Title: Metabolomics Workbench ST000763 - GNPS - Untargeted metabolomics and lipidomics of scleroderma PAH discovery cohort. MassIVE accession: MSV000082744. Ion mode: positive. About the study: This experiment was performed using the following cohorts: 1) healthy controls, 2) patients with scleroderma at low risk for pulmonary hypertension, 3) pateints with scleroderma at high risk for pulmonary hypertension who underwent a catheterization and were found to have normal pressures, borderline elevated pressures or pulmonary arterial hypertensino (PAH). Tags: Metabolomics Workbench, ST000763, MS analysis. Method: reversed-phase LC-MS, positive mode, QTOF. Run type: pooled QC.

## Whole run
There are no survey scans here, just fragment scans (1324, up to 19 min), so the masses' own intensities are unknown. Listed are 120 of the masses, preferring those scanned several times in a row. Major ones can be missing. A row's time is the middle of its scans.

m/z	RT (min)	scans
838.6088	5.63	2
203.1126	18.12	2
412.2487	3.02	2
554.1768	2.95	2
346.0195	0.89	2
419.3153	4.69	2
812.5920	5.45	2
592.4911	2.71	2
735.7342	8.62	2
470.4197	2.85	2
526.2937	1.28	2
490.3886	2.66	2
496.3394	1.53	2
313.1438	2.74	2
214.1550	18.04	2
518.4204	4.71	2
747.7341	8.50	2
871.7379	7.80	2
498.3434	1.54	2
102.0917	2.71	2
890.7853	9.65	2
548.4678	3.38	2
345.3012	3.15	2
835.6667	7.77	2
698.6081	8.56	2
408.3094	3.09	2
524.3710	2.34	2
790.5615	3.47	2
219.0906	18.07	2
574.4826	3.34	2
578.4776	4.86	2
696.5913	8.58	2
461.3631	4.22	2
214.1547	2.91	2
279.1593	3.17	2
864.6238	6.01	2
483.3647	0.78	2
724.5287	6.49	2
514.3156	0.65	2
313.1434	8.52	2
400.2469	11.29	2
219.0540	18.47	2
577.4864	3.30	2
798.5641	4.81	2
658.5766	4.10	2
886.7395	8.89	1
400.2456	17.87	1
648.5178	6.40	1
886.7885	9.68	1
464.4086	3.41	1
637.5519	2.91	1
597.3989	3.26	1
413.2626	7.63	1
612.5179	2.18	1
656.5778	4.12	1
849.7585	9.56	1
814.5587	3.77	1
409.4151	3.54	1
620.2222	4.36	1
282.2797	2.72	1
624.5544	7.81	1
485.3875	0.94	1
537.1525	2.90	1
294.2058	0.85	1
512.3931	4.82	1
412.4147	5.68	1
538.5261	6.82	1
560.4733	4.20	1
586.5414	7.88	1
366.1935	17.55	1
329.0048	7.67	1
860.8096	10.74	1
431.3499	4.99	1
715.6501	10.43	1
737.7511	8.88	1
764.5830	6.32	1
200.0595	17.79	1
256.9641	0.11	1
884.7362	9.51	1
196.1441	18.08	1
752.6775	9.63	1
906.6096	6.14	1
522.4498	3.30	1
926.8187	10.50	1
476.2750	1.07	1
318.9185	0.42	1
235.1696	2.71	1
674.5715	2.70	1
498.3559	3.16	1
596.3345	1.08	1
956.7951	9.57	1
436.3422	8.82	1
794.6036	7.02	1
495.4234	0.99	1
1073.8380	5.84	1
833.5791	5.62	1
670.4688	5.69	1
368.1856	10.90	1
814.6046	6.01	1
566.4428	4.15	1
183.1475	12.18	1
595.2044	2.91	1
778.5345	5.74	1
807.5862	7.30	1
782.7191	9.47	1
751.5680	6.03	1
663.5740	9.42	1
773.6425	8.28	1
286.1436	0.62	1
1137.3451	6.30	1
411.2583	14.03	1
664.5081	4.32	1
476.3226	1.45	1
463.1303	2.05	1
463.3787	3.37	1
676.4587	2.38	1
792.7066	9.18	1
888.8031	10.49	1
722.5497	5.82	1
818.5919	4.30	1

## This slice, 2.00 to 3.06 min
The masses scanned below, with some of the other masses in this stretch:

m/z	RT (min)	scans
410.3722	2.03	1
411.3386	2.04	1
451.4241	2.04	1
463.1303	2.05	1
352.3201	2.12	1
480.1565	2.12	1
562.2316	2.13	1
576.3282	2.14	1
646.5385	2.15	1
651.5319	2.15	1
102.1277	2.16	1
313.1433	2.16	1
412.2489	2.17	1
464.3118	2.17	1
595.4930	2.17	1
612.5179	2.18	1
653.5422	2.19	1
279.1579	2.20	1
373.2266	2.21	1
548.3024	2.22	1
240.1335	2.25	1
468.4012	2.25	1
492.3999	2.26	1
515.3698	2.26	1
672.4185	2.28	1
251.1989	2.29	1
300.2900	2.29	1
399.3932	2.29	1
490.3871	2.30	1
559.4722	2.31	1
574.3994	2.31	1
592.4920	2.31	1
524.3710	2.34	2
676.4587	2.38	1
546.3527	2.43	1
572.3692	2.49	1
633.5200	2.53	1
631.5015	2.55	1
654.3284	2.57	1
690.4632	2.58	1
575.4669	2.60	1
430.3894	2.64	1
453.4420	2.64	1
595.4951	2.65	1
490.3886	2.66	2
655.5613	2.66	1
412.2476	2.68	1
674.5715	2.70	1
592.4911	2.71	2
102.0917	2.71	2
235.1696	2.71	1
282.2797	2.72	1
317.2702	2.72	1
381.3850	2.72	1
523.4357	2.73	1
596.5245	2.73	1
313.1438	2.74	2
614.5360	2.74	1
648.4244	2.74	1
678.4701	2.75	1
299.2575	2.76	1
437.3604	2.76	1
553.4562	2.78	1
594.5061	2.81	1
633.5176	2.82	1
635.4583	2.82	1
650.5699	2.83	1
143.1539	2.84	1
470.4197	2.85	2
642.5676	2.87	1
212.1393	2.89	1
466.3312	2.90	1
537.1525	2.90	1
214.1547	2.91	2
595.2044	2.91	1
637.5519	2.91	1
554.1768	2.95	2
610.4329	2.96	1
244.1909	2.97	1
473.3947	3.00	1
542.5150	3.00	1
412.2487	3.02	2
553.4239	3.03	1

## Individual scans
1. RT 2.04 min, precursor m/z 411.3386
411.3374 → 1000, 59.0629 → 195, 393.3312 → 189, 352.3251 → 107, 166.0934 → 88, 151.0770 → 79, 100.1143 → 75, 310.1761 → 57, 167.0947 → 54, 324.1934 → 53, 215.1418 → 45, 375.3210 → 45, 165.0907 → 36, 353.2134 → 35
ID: Unknown.

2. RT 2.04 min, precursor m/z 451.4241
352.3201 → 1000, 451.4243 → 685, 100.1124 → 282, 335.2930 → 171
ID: Candidate ion formulas, none certain: C28H55N2O2+, score 0.53. Assuming C28H55N2O2+: fragments: 352.3201 C22H42NO2+, 335.2930 C22H39O2+, 100.1124 C6H14N+.

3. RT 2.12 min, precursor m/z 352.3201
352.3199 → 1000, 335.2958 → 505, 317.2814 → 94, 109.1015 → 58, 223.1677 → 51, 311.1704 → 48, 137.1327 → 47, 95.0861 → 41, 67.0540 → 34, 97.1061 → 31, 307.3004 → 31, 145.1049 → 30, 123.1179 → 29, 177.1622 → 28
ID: Tentative composition C22H42NO2+. (p = 0.64).
Peak assignments: m/z 67.0540 C5H7+; m/z 95.0861 C7H11+; m/z 109.1015 C8H13+; m/z 123.1179 C9H15+; m/z 137.1327 C10H17+; m/z 307.3004 C21H39O+ (loss of CH3NO); m/z 335.2958 C22H39O2+ (loss of NH3); m/z 352.3199 C22H42NO2+ precursor

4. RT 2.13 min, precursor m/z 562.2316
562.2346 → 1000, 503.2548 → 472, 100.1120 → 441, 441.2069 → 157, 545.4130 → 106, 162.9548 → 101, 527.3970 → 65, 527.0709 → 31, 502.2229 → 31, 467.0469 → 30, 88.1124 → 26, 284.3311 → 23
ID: By mass alone: 100.1120 C6H14N+, 88.1124 C5H14N+.

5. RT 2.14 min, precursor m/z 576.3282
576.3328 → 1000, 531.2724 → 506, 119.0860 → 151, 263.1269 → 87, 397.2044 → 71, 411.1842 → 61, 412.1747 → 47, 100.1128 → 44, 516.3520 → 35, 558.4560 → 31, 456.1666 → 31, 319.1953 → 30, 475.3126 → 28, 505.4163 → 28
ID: Precursor loses C2H7N to 531.2724. By mass alone: 119.0860 C9H11+, 100.1128 C6H14N+.

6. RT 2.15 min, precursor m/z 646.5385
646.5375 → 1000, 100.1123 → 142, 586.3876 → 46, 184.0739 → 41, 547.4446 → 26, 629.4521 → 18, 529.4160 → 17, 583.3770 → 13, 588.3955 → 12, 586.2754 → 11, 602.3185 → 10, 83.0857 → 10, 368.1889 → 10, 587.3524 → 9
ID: By mass alone: 100.1123 C6H14N+, 83.0857 C6H11+.

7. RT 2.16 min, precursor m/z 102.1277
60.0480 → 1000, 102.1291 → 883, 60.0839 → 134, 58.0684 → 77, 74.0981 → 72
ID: Tentative composition C6H16N+.

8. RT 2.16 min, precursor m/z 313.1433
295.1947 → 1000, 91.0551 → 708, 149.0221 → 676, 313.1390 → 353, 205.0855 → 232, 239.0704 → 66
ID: Composition C19H21O4+; not identified further. This scan alone may not settle the call.

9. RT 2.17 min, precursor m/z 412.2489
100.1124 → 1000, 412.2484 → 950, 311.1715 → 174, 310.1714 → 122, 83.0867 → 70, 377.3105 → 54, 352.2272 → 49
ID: By mass alone: 100.1124 C6H14N+, 83.0867 C6H11+.

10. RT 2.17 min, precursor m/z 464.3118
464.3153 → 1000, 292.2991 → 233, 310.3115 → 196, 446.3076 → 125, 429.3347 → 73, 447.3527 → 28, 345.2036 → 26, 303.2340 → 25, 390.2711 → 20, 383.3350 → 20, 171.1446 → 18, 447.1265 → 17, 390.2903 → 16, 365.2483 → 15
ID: Tentatively the lipid LPE O-18:2 (C23H46NO6P, [M+H]+). This scan alone may not settle the call. (p = 0.55).
Peak assignments: m/z 292.2991 C20H38N+ (loss of C3H9O6P); m/z 303.2340 C20H31O2+; m/z 310.3115 C20H40NO+ (loss of C3H7O5P); m/z 464.3153 C23H47NO6P+ precursor

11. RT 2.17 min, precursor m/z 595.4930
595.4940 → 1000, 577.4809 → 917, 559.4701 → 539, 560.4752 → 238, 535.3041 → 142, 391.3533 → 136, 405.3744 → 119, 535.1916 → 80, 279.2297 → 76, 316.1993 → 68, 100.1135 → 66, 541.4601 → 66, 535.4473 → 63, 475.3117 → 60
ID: Ion C36H67O6+, likely [M+H]+ of C36H66O6; structure open. This scan alone may not settle the call. (p = 0.76).
Chance of each structure for C36H66O6 [M+H]+: CCCCCCC(O)CC=CCCCCCCC(C(=O)O)C(=CCC(O)CCCCCC)CCCCCCCC(=O)O (15%); CCCCCCC(O)CC=CCCCCCCC(C(=O)O)C(=CCCCCCCCCO)CCCCCCCC(=O)O (6%); something else (79%)
Peak assignments: m/z 405.3744 C27H49O2+ (loss of C9H18O4); m/z 541.4601 C36H61O3+ (loss of 3 H2O); m/z 559.4701 C36H63O4+ (loss of 2 H2O); m/z 577.4809 C36H65O5+ (loss of H2O); m/z 595.4940 C36H67O6+ precursor

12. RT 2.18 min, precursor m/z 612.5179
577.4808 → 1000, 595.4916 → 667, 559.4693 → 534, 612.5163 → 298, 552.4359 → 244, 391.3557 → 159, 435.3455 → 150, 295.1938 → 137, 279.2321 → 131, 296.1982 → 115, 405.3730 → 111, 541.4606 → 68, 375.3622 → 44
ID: Appears at about the same time as scan 11, and together they fit one molecule, C36H66O6, as [M+H]+ there and [M+NH4]+ here. So this ion is probably C36H70NO6+.
Peak assignments: m/z 279.2321 C18H31O2+; m/z 296.1982 C17H28O4+•; m/z 375.3622 C26H47O+; m/z 391.3557 C26H47O2+; m/z 405.3730 C27H49O2+; m/z 541.4606 C36H61O3+; m/z 552.4359 C33H60O6+•; m/z 559.4693 C36H63O4+ (loss of 2 H2O + NH3); m/z 577.4808 C36H65O5+ (loss of H2O + NH3); m/z 595.4916 C36H67O6+ (loss of NH3); m/z 612.5163 C36H70NO6+ precursor

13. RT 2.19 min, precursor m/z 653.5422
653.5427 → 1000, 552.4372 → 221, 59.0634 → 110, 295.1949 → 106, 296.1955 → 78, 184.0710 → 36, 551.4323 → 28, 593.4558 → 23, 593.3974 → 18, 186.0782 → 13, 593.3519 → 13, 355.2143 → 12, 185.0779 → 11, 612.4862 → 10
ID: Tentative composition C38H73N2O6+. This ion alone may not settle the call. (p = 0.73).
Peak assignments: m/z 185.0779 C4H13N2O6+; m/z 295.1949 C20H25NO+•; m/z 551.4323 C33H59O6+ (loss of C5H14N2); m/z 552.4372 C33H60O6+•; m/z 653.5427 C38H73N2O6+ precursor

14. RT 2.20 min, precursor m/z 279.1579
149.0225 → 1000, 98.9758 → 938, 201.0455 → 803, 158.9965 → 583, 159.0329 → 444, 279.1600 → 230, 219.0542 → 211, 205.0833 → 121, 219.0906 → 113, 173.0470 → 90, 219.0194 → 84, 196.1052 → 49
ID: Likely calcium adduct ion: CaC10H27N2O4+. (p = 0.73)

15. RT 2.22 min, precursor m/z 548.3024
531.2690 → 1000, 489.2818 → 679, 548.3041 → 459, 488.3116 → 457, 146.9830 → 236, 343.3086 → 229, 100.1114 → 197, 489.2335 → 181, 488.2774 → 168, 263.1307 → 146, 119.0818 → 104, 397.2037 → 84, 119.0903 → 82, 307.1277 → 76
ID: Tentative composition C33H42NO6+. This scan alone may not settle the call.

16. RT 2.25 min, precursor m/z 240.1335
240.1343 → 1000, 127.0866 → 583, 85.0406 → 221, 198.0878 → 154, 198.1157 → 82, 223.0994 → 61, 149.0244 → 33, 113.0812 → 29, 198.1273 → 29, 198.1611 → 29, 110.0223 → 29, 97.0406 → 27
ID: Precursor loses C3H6 to 198.0878. By mass alone: 85.0406 C3H5N2O+. Candidate ion formulas, none certain: C11H18N3O3+, score 0.08.

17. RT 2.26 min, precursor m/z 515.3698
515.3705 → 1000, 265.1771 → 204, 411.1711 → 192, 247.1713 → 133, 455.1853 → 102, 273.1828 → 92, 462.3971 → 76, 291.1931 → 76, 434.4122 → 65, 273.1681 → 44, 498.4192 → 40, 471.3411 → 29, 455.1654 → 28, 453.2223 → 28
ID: Tentative composition C30H52NaO5+. This scan alone may not settle the call.

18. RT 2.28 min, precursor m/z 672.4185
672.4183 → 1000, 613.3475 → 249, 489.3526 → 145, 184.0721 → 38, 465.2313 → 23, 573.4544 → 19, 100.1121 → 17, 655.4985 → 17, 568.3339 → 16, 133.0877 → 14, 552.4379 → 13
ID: Tentative composition C33H64NNaO9P+. (p = 0.65).
Peak assignments: m/z 100.1121 C6H14N+; m/z 552.4379 C29H63NO6P+ (loss of C4HNaO3); m/z 613.3475 C30H55NaO9P+ (loss of C3H9N); m/z 672.4183 C33H64NNaO9P+ precursor

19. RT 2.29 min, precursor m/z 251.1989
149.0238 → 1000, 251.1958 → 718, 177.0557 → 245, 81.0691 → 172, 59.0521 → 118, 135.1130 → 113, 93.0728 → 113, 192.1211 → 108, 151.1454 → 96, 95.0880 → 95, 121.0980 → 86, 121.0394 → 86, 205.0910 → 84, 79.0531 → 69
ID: Not annotated.

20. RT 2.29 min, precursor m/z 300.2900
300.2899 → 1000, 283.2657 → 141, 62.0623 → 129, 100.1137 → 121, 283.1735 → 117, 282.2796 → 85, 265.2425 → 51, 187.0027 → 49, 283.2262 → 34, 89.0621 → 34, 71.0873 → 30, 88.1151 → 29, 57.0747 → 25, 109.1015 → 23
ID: Composition C18H38NO2+; not identified further.

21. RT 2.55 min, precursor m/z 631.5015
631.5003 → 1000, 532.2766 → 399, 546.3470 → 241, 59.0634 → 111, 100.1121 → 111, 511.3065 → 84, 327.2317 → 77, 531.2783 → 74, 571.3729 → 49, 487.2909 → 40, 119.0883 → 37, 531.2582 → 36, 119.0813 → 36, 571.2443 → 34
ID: By mass alone: 119.0813 C4H11N2O2+, 100.1121 C6H14N+.

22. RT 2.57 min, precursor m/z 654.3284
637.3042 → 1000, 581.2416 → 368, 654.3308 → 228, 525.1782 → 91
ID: Ion C33H54NO8P2+, likely [M+NH4]+ of C33H50O8P2; structure open. (p = 0.75).
Chance of each structure for C33H50O8P2 [M+NH4]+: CC(C)(C)c1ccc(OP2(=O)OCC3(CO2)COP(=O)(Oc2ccc(C(C)(C)C)cc2C(C)(C)C)OC3)c(C(C)(C)C)c1 (38%); something else (62%)
Peak assignments: m/z 525.1782 C25H35O8P2+ (loss of C8H19N); m/z 581.2416 C29H43O8P2+ (loss of C4H11N); m/z 637.3042 C33H51O8P2+ (loss of NH3); m/z 654.3308 C33H54NO8P2+ precursor

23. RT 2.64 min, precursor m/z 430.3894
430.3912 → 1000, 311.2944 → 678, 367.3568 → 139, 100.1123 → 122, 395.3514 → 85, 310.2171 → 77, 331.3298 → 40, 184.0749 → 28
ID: Composition C25H52NO4+; not identified further. (p = 0.98).
Chance of each structure: 2-[2-[2-(methylamino)ethoxy]ethoxy]ethyl octadecanoate, CCCCCCCCCCCCCCCCCC(=O)OCCOCCOCCNC as [M+H]+ (7%); bis(2-hydroxyethyl)-methyl-(2-octadecanoyloxyethyl)azanium, CCCCCCCCCCCCCCCCCC(=O)OCC[N+](C)(CCO)CCO as [M]+ (4%); something else (89%)
Peak assignments: m/z 100.1123 C6H14N+; m/z 311.2944 C20H39O2+ (loss of C5H13NO2); m/z 367.3568 C24H47O2+ (loss of CH5NO2); m/z 395.3514 C25H47O3+ (loss of H2O + NH3); m/z 430.3912 C25H52NO4+ precursor

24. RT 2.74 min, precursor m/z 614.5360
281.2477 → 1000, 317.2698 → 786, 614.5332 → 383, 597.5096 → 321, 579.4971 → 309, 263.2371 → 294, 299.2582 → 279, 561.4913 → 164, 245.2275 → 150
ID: Ion C36H72NO6+, likely [M+NH4]+ of C36H68O6; structure open. (p = 0.91).
Peak assignments: m/z 245.2275 C18H29+; m/z 263.2371 C18H31O+; m/z 281.2477 C18H33O2+; m/z 299.2582 C18H35O3+; m/z 317.2698 C18H37O4+; m/z 561.4913 C36H65O4+ (loss of 2 H2O + NH3); m/z 579.4971 C36H67O5+ (loss of H2O + NH3); m/z 597.5096 C36H69O6+ (loss of NH3); m/z 614.5332 C36H72NO6+ precursor

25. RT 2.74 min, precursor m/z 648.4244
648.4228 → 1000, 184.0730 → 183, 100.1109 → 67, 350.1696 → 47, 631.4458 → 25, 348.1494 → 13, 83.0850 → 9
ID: Tentatively the lipid PS 27:0 (C33H64NO10P, [M+H-H2O]+). (p = 0.61).
Peak assignments: m/z 83.0850 C6H11+; m/z 184.0730 C5H15NO4P+; m/z 648.4228 C33H63NO9P+ precursor

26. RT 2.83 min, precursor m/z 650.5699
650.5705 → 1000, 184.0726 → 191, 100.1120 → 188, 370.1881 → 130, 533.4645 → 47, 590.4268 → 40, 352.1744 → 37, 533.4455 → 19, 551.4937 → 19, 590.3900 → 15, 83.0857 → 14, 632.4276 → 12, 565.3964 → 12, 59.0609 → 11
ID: By mass alone: 100.1120 C6H14N+, 83.0857 C6H11+, 59.0609 C2H7N2+.

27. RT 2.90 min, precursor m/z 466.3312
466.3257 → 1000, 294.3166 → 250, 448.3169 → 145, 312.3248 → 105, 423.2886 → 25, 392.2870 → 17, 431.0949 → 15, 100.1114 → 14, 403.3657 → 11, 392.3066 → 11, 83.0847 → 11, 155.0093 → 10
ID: Tentative: LPE O-18:1 (C23H48NO6P, [M+H]+).
Peak assignments: m/z 294.3166 C20H40N+ (loss of C3H9O6P); m/z 312.3248 C20H42NO+ (loss of C3H7O5P); m/z 466.3257 C23H49NO6P+ precursor

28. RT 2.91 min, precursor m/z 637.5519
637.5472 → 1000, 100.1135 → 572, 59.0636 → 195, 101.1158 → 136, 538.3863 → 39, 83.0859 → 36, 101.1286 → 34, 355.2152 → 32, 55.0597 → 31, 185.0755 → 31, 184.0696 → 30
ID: Tentative composition C38H73N2O5+.

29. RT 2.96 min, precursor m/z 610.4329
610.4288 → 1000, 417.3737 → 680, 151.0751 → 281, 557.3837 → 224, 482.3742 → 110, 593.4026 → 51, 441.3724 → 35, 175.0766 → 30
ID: Ion C34H60NO8+, likely [M+NH4]+ of C34H56O8; structure open. (p = 1.00). Class: Prenol lipids.
Chance of each structure for C34H56O8 [M+NH4]+: Cc1c(OC2OC(C(=O)O)C(O)C(O)C2O)cc2c(c1C)OC(C)(CCCC(C)CCCC(C)CCCC(C)C)CC2 (in silico) (19%); something else (81%)
Peak assignments: m/z 151.0751 C9H11O2+; m/z 175.0766 C11H11O2+; m/z 417.3737 C28H49O2+ (loss of C6H11NO6); m/z 441.3724 C30H49O2+ (loss of C4H11NO6); m/z 482.3742 C32H50O3+•; m/z 557.3837 C34H53O6+ (loss of 2 H2O + NH3); m/z 593.4026 C34H57O8+ (loss of NH3); m/z 610.4288 C34H60NO8+ precursor

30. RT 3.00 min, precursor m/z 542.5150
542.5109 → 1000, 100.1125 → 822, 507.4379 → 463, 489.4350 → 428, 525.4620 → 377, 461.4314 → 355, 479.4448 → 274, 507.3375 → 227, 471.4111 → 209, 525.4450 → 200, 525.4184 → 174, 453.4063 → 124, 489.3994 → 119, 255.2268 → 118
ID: By mass alone: 100.1125 C6H14N+.

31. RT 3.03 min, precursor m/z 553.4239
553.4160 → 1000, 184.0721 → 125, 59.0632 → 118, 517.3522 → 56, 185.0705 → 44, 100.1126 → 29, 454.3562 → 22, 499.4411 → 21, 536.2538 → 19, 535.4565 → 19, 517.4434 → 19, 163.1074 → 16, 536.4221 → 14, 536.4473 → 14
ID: By mass alone: 163.1074 C6H15N2O3+, 100.1126 C6H14N+.

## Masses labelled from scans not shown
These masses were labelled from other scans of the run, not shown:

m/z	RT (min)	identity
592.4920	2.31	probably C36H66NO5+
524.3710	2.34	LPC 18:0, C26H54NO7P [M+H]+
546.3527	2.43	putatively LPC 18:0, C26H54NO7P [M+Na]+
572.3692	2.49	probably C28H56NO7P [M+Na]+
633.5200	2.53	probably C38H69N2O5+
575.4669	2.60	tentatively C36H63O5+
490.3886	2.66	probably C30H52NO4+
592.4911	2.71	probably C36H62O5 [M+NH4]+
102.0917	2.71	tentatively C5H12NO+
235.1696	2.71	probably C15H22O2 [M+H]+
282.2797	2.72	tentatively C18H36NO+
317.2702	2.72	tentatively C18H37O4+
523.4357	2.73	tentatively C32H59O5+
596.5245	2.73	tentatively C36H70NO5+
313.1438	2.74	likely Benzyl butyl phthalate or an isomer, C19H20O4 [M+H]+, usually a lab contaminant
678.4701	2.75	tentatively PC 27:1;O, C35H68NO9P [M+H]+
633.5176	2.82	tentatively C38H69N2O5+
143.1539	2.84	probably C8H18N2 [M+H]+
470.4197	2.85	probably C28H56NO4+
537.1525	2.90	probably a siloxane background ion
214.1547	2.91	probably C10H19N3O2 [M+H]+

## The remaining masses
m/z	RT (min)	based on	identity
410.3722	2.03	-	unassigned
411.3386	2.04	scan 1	unassigned
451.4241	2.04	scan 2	unassigned
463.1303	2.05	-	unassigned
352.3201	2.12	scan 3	tentatively C22H42NO2+
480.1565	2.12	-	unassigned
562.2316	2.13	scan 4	unassigned
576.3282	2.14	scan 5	unassigned
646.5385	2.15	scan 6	unassigned
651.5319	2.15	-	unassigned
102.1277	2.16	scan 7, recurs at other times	tentatively C6H16N+ (perhaps background, or a peak's tail)
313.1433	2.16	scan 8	probably C19H21O4+
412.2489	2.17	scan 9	unassigned
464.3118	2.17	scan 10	tentatively LPE O-18:2, C23H46NO6P [M+H]+
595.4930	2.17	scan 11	probably C36H66O6 [M+H]+
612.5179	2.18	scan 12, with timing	probably [M+NH4]+ of the molecule that gives 595.4930 (C36H66O6)
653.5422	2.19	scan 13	tentatively C38H73N2O6+
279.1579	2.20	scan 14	probably a calcium adduct ion
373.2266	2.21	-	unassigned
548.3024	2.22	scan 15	tentatively C33H42NO6+
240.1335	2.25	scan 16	unassigned
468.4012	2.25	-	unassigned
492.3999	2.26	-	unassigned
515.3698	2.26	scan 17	tentatively C30H52NaO5+
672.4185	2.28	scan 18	tentatively C33H64NNaO9P+
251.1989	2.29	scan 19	unassigned
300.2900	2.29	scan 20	probably C18H38NO2+
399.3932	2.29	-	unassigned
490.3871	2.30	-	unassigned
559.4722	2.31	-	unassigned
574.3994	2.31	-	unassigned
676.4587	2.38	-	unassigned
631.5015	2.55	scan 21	unassigned
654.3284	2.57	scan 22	probably C33H50O8P2 [M+NH4]+
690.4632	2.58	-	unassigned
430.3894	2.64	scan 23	C25H52NO4+
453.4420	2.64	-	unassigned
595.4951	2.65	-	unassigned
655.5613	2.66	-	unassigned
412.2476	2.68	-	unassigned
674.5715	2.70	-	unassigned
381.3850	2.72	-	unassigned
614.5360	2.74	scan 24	probably C36H68O6 [M+NH4]+
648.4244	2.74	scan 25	tentatively PS 27:0, C33H64NO10P [M+H-H2O]+
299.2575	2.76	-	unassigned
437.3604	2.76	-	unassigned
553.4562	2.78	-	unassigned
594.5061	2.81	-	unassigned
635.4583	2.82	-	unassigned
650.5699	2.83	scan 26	unassigned
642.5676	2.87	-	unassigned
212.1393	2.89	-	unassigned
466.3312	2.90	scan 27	tentatively LPE O-18:1 or an isomer, C23H48NO6P [M+H]+
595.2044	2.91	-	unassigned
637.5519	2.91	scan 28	tentatively C38H73N2O5+
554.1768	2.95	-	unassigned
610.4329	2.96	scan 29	probably C34H56O8 [M+NH4]+
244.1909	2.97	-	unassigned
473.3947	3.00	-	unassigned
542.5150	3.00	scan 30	unassigned
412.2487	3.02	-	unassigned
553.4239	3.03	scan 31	unassigned

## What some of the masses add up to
- At 2.17 min, 2 masses probably come from one molecule, C36H66O6: 595.4930 [M+H]+ and 612.5179 [M+NH4]+.